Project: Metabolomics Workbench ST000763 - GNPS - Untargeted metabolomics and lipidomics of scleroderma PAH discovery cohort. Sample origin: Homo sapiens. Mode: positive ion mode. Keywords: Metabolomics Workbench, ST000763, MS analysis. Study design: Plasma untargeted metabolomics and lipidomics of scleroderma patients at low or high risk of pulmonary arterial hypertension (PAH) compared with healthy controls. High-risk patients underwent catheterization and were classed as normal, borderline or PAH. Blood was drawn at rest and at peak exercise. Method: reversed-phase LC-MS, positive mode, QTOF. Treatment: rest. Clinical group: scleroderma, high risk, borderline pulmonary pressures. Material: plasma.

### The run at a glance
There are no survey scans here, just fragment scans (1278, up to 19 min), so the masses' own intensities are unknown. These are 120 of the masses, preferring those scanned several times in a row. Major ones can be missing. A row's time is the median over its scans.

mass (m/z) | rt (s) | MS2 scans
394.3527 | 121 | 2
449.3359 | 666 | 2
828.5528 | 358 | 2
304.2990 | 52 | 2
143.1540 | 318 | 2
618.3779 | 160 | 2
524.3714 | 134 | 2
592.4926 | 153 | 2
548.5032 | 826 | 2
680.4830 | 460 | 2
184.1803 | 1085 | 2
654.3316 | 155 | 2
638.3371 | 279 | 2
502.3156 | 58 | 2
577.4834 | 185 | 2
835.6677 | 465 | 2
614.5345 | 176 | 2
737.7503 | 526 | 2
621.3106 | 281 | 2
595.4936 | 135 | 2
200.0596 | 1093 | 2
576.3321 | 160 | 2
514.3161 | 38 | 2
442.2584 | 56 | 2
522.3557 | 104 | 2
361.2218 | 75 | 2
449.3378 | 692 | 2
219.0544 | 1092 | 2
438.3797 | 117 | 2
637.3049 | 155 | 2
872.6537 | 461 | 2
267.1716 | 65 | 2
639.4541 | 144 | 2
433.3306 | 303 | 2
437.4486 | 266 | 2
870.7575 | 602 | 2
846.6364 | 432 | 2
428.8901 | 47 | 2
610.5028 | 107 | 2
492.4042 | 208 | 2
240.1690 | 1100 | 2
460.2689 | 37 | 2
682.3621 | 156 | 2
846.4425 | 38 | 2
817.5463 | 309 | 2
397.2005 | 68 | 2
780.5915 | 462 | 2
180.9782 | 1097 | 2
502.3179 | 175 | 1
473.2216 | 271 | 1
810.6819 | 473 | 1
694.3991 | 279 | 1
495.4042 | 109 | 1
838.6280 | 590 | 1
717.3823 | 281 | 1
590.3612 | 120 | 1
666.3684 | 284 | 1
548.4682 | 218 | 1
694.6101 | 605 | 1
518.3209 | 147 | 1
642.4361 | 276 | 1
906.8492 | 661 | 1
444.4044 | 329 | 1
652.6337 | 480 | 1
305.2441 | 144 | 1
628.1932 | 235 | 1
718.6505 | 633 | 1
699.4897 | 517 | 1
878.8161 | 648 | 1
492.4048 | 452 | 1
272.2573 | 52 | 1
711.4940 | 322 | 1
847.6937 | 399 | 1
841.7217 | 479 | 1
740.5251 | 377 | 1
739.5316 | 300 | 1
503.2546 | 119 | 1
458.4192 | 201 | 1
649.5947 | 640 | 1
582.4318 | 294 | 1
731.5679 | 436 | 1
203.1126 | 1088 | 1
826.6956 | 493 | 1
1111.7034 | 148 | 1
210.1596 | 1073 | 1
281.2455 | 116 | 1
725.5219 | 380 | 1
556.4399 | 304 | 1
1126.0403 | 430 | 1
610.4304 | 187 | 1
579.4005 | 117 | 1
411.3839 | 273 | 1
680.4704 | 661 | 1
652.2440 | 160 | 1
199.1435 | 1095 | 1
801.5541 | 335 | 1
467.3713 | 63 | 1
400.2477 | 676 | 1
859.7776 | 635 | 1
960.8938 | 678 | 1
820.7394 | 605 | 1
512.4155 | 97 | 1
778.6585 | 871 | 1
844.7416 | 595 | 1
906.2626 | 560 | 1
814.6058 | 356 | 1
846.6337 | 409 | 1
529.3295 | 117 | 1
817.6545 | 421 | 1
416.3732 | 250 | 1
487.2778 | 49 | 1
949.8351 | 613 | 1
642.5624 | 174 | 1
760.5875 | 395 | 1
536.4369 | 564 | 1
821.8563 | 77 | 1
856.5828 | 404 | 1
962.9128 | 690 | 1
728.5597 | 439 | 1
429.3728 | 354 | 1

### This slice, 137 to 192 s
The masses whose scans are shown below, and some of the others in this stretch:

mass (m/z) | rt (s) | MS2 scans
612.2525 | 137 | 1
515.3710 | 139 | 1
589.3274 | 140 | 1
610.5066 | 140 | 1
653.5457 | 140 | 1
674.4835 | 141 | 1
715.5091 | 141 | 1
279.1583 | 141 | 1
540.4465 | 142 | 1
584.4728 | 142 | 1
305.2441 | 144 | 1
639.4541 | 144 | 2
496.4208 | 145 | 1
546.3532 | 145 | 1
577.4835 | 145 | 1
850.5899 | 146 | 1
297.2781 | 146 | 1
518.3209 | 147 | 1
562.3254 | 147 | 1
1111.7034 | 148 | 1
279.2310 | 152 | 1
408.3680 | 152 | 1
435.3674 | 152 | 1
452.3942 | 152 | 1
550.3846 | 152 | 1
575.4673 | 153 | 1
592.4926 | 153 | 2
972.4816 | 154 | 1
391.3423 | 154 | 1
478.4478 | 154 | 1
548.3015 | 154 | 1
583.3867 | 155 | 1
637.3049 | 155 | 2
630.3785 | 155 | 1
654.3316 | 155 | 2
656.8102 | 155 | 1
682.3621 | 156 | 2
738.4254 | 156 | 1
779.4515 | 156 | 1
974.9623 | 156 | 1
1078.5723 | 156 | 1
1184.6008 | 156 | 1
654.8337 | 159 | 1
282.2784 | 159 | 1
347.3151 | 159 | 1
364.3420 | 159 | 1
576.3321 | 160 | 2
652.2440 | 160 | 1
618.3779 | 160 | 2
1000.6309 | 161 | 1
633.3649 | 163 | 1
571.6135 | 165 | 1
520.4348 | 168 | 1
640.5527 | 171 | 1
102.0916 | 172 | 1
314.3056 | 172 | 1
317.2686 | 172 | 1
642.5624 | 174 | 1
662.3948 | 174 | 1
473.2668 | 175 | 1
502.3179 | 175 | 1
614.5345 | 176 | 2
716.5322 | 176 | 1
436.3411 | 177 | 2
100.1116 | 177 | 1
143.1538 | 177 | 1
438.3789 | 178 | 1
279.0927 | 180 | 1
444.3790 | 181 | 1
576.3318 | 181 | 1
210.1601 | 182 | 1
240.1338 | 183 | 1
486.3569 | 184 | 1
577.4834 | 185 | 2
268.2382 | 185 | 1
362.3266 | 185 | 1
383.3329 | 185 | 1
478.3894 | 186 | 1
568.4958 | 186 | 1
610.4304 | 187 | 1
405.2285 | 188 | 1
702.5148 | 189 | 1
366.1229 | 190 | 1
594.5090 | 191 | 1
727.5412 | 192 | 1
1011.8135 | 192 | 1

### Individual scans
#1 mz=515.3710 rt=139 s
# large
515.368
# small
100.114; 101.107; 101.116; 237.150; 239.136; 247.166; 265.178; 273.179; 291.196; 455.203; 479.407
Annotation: Ion formula probably C30H52NaO5+. This scan alone may not settle the call. (p = 0.69).
Assigned peaks: 515.368 precursor; 291.196 C18H27O3+; 265.178 C14H26NaO3+; 247.166 C14H24NaO2+; 237.150 C14H21O3+

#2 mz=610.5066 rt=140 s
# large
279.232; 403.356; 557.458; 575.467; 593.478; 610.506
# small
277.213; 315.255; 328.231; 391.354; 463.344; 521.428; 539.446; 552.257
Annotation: Likely formula C36H64O6 ([M+NH4]+, ion C36H68NO6+). (p = 0.98).
Assigned peaks: 610.506 precursor; 593.478 C36H65O6+; 575.467 C36H63O5+; 557.458 C36H61O4+; 539.446 C36H59O3+; 403.356 C27H47O2+; 279.232 C18H31O2+

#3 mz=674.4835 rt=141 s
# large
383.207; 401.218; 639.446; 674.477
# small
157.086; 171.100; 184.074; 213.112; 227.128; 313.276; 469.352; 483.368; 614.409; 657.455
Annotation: Neutral losses: NH3 to 657.455, H2O + NH3 to 639.446.

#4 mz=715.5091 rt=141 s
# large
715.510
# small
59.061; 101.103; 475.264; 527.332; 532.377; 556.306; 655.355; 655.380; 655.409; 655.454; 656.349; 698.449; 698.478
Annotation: Ion formula probably C38H71N2O10+. Another ion of the same compound would help confirm this.

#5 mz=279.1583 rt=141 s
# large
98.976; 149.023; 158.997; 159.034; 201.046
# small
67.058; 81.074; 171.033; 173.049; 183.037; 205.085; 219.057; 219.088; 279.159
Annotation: Probably not a sample metabolite as such: calcium adduct ion, CaC10H27N2O4+. (p = 0.73)

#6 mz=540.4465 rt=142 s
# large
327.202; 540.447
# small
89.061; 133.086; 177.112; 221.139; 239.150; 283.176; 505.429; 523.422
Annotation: Likely formula C28H58O8 ([M+NH4]+, ion C28H62NO8+). (p = 0.87).
Assigned peaks: 540.447 precursor; 523.422 C28H59O8+; 327.202 C14H31O8+; 283.176 C12H27O7+
Structure candidates for C28H58O8 [M+NH4]+, most likely first: CCCCCCCCCCCCCCOCCOCCOCCOCCOCCOCCOCCO 0.26; CCCCCCCCCCCCC(C)OCCOCCOCCOCCOCCOCCOCCO (in silico) 0.06; other 0.68

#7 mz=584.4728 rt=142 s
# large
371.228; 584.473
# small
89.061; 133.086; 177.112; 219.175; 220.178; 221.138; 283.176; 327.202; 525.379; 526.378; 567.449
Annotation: Tentatively CCCCCCCCCCCCCCOCCOCCOCCOCCOCCOCCOCCOCCO or a related isomer (C30H62O9, [M+NH4]+). (p = 0.51). Class: Organooxygen compounds.
Assigned peaks: 584.473 precursor; 567.449 C30H63O9+; 371.228 C16H35O9+; 327.202 C14H31O8+; 219.175 C15H23O+; 177.112 C8H17O4+; 133.086 C6H13O3+
Structure candidates for C30H62O9 [M+NH4]+, most likely first: CCCCCCCCCCCCCCOCCOCCOCCOCCOCCOCCOCCOCCO 0.39; CCCCCCCCCCCCC(C)OCCOCCOCCOCCOCCOCCOCCOCCO (in silico) 0.05; other 0.56

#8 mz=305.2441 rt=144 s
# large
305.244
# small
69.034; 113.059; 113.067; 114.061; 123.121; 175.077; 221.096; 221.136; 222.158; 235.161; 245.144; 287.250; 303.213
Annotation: Ion formula probably C18H34NaO2+. Another ion of the same compound would help confirm this.

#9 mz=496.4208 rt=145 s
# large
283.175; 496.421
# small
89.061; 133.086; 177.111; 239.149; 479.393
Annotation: Likely formula C26H54O7 ([M+NH4]+, ion C26H58NO7+). (p = 0.99).
Assigned peaks: 496.421 precursor; 479.393 C26H55O7+; 283.175 C12H27O7+

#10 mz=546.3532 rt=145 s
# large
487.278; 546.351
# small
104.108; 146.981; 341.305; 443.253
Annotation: LPC 18:0, C26H54NO7P, [M+Na]+ (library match).
Assigned peaks: 546.351 precursor; 487.278 C23H45NaO7P+; 443.253 C21H41NaO6P+; 341.305 C21H41O3+; 146.981 C2H5NaO4P+; 104.108 C5H14NO+

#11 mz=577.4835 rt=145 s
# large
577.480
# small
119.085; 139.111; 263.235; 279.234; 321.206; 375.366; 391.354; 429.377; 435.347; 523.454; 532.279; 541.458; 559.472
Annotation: Ion formula probably C36H65O5+. This scan alone may not settle the call. (p = 0.90).
Assigned peaks: 577.480 precursor; 559.472 C36H63O4+; 523.454 C36H59O2+; 435.347 C27H47O4+; 321.206 C19H29O4+; 119.085 C9H11+

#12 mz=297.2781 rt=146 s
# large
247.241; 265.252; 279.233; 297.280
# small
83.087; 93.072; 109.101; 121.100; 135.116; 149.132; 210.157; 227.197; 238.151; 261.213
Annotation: Neutral losses: CH4O to 265.252. Low-mass fragments fit 109.101 C8H13+.

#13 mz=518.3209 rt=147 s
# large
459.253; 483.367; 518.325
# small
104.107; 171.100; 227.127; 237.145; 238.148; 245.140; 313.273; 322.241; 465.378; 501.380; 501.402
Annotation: Ion formula C24H50NNaO7P+; adduct and structure open.

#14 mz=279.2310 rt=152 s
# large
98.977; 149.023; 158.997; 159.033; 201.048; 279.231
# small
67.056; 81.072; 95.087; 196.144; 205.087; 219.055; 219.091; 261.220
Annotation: Ion formula probably C18H31O2+. May be an in-source fragment. Much of the strong signal is not assigned to this ion.

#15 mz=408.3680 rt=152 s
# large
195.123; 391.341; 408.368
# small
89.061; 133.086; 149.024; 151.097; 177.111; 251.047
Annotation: Tentatively 2-[2-[2-(2-tetradecoxyethoxy)ethoxy]ethoxy]ethanol, CCCCCCCCCCCCCCOCCOCCOCCOCCO or a related isomer (C22H46O5, [M+NH4]+). (p = 0.51).
Assigned peaks: 408.368 precursor; 391.341 C22H47O5+; 195.123 C8H19O5+; 151.097 C6H15O4+

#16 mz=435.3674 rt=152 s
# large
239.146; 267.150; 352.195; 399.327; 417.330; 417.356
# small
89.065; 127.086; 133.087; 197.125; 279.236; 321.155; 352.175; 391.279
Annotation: Ion formula probably C24H51O6+. This scan alone may not settle the call.

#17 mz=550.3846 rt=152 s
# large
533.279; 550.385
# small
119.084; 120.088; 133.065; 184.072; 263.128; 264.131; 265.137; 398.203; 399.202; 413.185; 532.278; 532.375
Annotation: Ion formula C28H57NO7P+; adduct and structure open.

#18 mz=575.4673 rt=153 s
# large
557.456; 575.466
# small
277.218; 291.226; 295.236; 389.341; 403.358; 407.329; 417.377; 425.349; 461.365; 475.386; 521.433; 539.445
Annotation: Ion formula probably C36H63O5+. This scan alone may not settle the call. (p = 0.86).
Assigned peaks: 575.466 precursor; 557.456 C36H61O4+; 539.445 C36H59O3+; 521.433 C36H57O2+; 461.365 C29H49O4+; 403.358 C27H47O2+; 389.341 C26H45O2+

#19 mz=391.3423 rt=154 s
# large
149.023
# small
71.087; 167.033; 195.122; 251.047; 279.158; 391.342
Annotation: Elutes with scan 15, and the two masses fit one molecule, C22H46O5, as [M+NH4]+ there and [M+H]+ here. The ion is then C22H47O5+.

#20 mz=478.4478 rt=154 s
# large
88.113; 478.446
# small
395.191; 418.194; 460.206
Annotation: Low-mass fragments fit 88.113 C5H14N+.

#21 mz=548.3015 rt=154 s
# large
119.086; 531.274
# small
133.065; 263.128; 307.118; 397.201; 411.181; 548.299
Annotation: Likely formula C33H38O6 ([M+NH4]+, ion C33H42NO6+). (p = 0.90).
Assigned peaks: 548.299 precursor; 531.274 C33H39O6+; 411.181 C24H27O6+; 397.201 C24H29O5+; 307.118 C16H19O6+; 263.128 C15H19O4+; 133.065 C9H9O+; 119.086 C9H11+

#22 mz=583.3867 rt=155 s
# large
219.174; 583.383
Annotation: Ion formula probably C33H51N4O5+. (p = 0.57).
Assigned peaks: 583.383 precursor; 219.174 C15H23O+
Structure candidates for C33H47N3O5 [M+NH4]+, most likely first: CC(C)(C)c1cc(Cn2c(=O)[nH]c(=O)n(Cc3cc(C(C)(C)C)c(O)c(C(C)(C)C)c3)c2=O)cc(C(C)(C)C)c1O 0.46; other 0.54

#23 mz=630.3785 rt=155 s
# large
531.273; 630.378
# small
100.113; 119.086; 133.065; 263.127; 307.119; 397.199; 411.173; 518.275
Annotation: Low-mass fragments fit 119.086 C9H11+, 100.113 C6H14N+.

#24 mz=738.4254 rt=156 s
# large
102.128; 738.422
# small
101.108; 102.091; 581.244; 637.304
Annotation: Low-mass fragments fit 102.128 C6H16N+, 101.108 C5H13N2+.

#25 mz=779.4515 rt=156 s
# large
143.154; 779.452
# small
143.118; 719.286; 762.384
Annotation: Low-mass fragments fit 143.154 C8H19N2+, 143.118 C7H15N2O+.

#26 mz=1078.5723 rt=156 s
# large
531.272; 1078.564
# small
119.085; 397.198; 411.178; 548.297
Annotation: Appears at about the same time as scan 21, and together they fit one molecule, C33H38O6, as [M+NH4]+ there and [2M+NH4]+ here. The ion is then C66H80NO12+.

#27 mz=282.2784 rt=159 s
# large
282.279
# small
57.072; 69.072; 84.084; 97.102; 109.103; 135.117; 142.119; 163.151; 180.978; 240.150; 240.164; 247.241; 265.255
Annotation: Ion formula probably C18H36NO+.

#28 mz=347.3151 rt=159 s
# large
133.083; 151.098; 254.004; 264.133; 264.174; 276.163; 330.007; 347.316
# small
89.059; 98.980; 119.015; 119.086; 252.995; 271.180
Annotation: Ion formula C20H43O4+; adduct and structure open. This scan alone may not settle the call.

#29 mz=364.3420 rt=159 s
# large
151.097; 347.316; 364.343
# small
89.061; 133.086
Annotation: Tentatively 2-[2-(2-tetradecoxyethoxy)ethoxy]ethanol, CCCCCCCCCCCCCCOCCOCCOCCO or a related isomer (C20H42O4, [M+NH4]+). (p = 0.59). Class: Organooxygen compounds.
Assigned peaks: 364.343 precursor; 347.316 C20H43O4+; 151.097 C6H15O4+

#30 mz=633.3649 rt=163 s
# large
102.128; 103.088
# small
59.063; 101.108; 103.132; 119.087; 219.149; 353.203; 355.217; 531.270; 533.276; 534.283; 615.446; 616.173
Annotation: Low-mass fragments fit 103.088 C4H11N2O+, 102.128 C6H16N+, 101.108 C5H13N2+.

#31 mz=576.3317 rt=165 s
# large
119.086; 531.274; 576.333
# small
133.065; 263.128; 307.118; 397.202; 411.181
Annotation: Neutral losses: C2H7N to 531.274. Low-mass fragments fit 119.086 C9H11+. Ranked ion formulas (unconfirmed): C35H46NO6+ 0.46.

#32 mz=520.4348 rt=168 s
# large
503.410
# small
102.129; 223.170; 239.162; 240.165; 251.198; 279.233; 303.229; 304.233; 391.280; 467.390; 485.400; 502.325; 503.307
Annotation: Neutral losses: NH3 to 503.410. Ranked ion formulas (unconfirmed): C32H58NO4+ 0.74. If right, neutral C32H54O4, [M+NH4]+. If C32H58NO4+: peaks explained: 503.410 C32H55O4+, 485.400 C32H53O3+, 467.390 C32H51O2+, 279.233 C18H31O2+, 223.170 C14H23O2+.

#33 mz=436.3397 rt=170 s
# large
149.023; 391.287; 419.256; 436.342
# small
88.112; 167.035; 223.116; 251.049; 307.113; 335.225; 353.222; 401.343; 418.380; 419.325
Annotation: Likely formula C26H42O4 ([M+NH4]+, ion C26H46NO4+). (p = 0.79). Class: Benzene and substituted derivatives. This scan alone may not settle the call.
Assigned peaks: 436.342 precursor; 391.287 C24H39O4+; 167.035 C8H7O4+; 149.023 C8H5O3+

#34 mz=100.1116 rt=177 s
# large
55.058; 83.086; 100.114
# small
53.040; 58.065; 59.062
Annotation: Neutral losses: NH3 to 83.086. Low-mass fragments fit 83.086 C6H11+, 58.065 C3H8N+.

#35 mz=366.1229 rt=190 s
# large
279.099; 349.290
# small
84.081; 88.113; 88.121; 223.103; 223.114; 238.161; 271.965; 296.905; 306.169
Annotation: Low-mass fragments fit 88.113 C5H14N+, 84.081 C5H10N+. Possible markers: 84.081 (lysine or pipecolate immonium).

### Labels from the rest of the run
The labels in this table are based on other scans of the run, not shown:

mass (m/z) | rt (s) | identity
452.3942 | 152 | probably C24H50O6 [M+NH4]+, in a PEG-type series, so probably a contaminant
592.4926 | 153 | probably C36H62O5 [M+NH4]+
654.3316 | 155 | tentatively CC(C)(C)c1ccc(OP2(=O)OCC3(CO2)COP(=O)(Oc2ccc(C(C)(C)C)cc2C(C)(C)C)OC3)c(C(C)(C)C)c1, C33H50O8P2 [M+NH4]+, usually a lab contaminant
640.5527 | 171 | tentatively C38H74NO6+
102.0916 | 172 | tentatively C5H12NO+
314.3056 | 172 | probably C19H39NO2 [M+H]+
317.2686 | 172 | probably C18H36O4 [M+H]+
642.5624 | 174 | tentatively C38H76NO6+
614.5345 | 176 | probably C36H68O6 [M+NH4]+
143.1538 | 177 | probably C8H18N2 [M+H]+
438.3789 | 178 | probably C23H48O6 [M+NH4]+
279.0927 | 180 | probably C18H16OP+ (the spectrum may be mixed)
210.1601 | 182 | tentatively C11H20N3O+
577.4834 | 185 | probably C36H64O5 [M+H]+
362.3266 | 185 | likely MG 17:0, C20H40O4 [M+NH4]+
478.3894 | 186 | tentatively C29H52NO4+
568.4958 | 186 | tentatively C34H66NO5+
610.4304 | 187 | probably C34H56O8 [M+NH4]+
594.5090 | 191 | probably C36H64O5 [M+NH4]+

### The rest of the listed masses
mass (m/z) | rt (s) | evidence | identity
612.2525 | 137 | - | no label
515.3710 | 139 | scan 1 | tentatively C30H52NaO5+
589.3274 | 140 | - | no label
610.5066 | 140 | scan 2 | probably C36H64O6 [M+NH4]+
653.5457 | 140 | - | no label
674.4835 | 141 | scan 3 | no label
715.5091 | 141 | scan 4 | tentatively C38H71N2O10+
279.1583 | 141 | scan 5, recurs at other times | probably a calcium adduct ion (perhaps background, or a peak's tail)
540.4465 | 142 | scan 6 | probably C28H58O8 [M+NH4]+, in a PEG-type series, so probably a contaminant
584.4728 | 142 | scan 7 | tentatively CCCCCCCCCCCCCCOCCOCCOCCOCCOCCOCCOCCOCCO or an isomer, C30H62O9 [M+NH4]+, usually a lab contaminant
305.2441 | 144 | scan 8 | tentatively C18H34NaO2+
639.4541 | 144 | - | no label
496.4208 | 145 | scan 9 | probably C26H54O7 [M+NH4]+, in a PEG-type series, so probably a contaminant
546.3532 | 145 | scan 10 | putatively LPC 18:0, C26H54NO7P [M+Na]+
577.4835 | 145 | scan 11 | tentatively C36H65O5+
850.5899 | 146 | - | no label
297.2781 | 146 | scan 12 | no label
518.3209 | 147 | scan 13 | probably C24H50NNaO7P+
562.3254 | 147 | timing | probably [M+K]+ of the molecule that gives 546.3532 (putatively LPC 18:0)
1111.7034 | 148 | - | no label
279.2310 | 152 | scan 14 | tentatively C18H31O2+ (the spectrum may be mixed)
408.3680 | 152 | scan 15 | tentatively 2-[2-[2-(2-tetradecoxyethoxy)ethoxy]ethoxy]ethanol or an isomer, C22H46O5 [M+NH4]+, usually a lab contaminant
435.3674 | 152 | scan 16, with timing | probably [M+H]+ of the molecule that gives 452.3942 (C24H50O6), in a PEG-type series, so probably a contaminant
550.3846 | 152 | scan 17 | probably C28H57NO7P+
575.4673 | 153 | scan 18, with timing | probably [M+H]+ of the molecule that gives 592.4926 (C36H62O5)
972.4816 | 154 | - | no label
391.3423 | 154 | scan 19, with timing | probably [M+H]+ of the molecule that gives 408.3680 (C22H46O5), usually a lab contaminant
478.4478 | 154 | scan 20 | no label
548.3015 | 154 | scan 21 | probably C33H38O6 [M+NH4]+
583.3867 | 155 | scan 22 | tentatively C33H51N4O5+
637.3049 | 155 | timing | probably [M+H]+ of the molecule that gives 654.3316 (C33H50O8P2), usually a lab contaminant
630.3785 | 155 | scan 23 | no label
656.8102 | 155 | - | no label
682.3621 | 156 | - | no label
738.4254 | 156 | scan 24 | no label
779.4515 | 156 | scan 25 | no label
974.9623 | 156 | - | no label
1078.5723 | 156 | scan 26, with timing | probably [2M+NH4]+ of the molecule that gives 548.3015 (C33H38O6)
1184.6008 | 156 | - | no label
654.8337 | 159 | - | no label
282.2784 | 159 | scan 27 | tentatively C18H36NO+
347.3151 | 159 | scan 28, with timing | probably [M+H]+ of the molecule that gives 364.3420 (tentatively 2-[2-(2-tetradecoxyethoxy)ethoxy]ethanol or an isomer), usually a lab contaminant
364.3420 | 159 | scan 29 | tentatively 2-[2-(2-tetradecoxyethoxy)ethoxy]ethanol or an isomer, C20H42O4 [M+NH4]+, usually a lab contaminant
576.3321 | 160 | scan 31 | no label
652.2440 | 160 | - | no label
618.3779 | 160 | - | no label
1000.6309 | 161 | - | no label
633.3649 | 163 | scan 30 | no label
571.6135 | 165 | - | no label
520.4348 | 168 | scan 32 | no label
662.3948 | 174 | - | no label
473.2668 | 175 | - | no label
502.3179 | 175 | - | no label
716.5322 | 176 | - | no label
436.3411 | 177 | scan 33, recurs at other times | probably C26H42O4 [M+NH4]+ (perhaps background, or a peak's tail)
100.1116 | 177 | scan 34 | no label
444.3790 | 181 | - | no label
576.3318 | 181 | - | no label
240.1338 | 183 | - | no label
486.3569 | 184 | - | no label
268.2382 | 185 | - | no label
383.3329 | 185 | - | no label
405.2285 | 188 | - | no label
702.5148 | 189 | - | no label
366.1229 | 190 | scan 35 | no label
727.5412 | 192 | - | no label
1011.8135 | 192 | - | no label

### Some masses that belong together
- At 145 s, 2 masses probably come from one molecule, putatively LPC 18:0 (C26H54NO7P): 546.3532 [M+Na]+ and 562.3254 [M+K]+.
- At 152 s, 2 masses probably come from one molecule, tentatively 2-[2-[2-(2-tetradecoxyethoxy)ethoxy]ethoxy]ethanol or an isomer (C22H46O5), usually a lab contaminant: 408.3680 [M+NH4]+ and 391.3423 [M+H]+.
- At 152 s, 2 masses probably come from one molecule, C24H50O6, in a PEG-type series, so probably a contaminant: 452.3942 [M+NH4]+ and 435.3674 [M+H]+.
- At 153 s, 2 masses probably come from one molecule, C36H62O5: 592.4926 [M+NH4]+ and 575.4673 [M+H]+.
- At 154 s, 2 masses probably come from one molecule, C33H38O6: 548.3015 [M+NH4]+ and 1078.5723 [2M+NH4]+.
- At 155 s, 2 masses probably come from one molecule, tentatively CC(C)(C)c1ccc(OP2(=O)OCC3(CO2)COP(=O)(Oc2ccc(C(C)(C)C)cc2C(C)(C)C)OC3)c(C(C)(C)C)c1 (C33H50O8P2), usually a lab contaminant: 654.3316 [M+NH4]+ and 637.3049 [M+H]+.
- At 159 s, 2 masses probably come from one molecule, tentatively 2-[2-(2-tetradecoxyethoxy)ethoxy]ethanol or an isomer (C20H42O4), usually a lab contaminant: 364.3420 [M+NH4]+ and 347.3151 [M+H]+.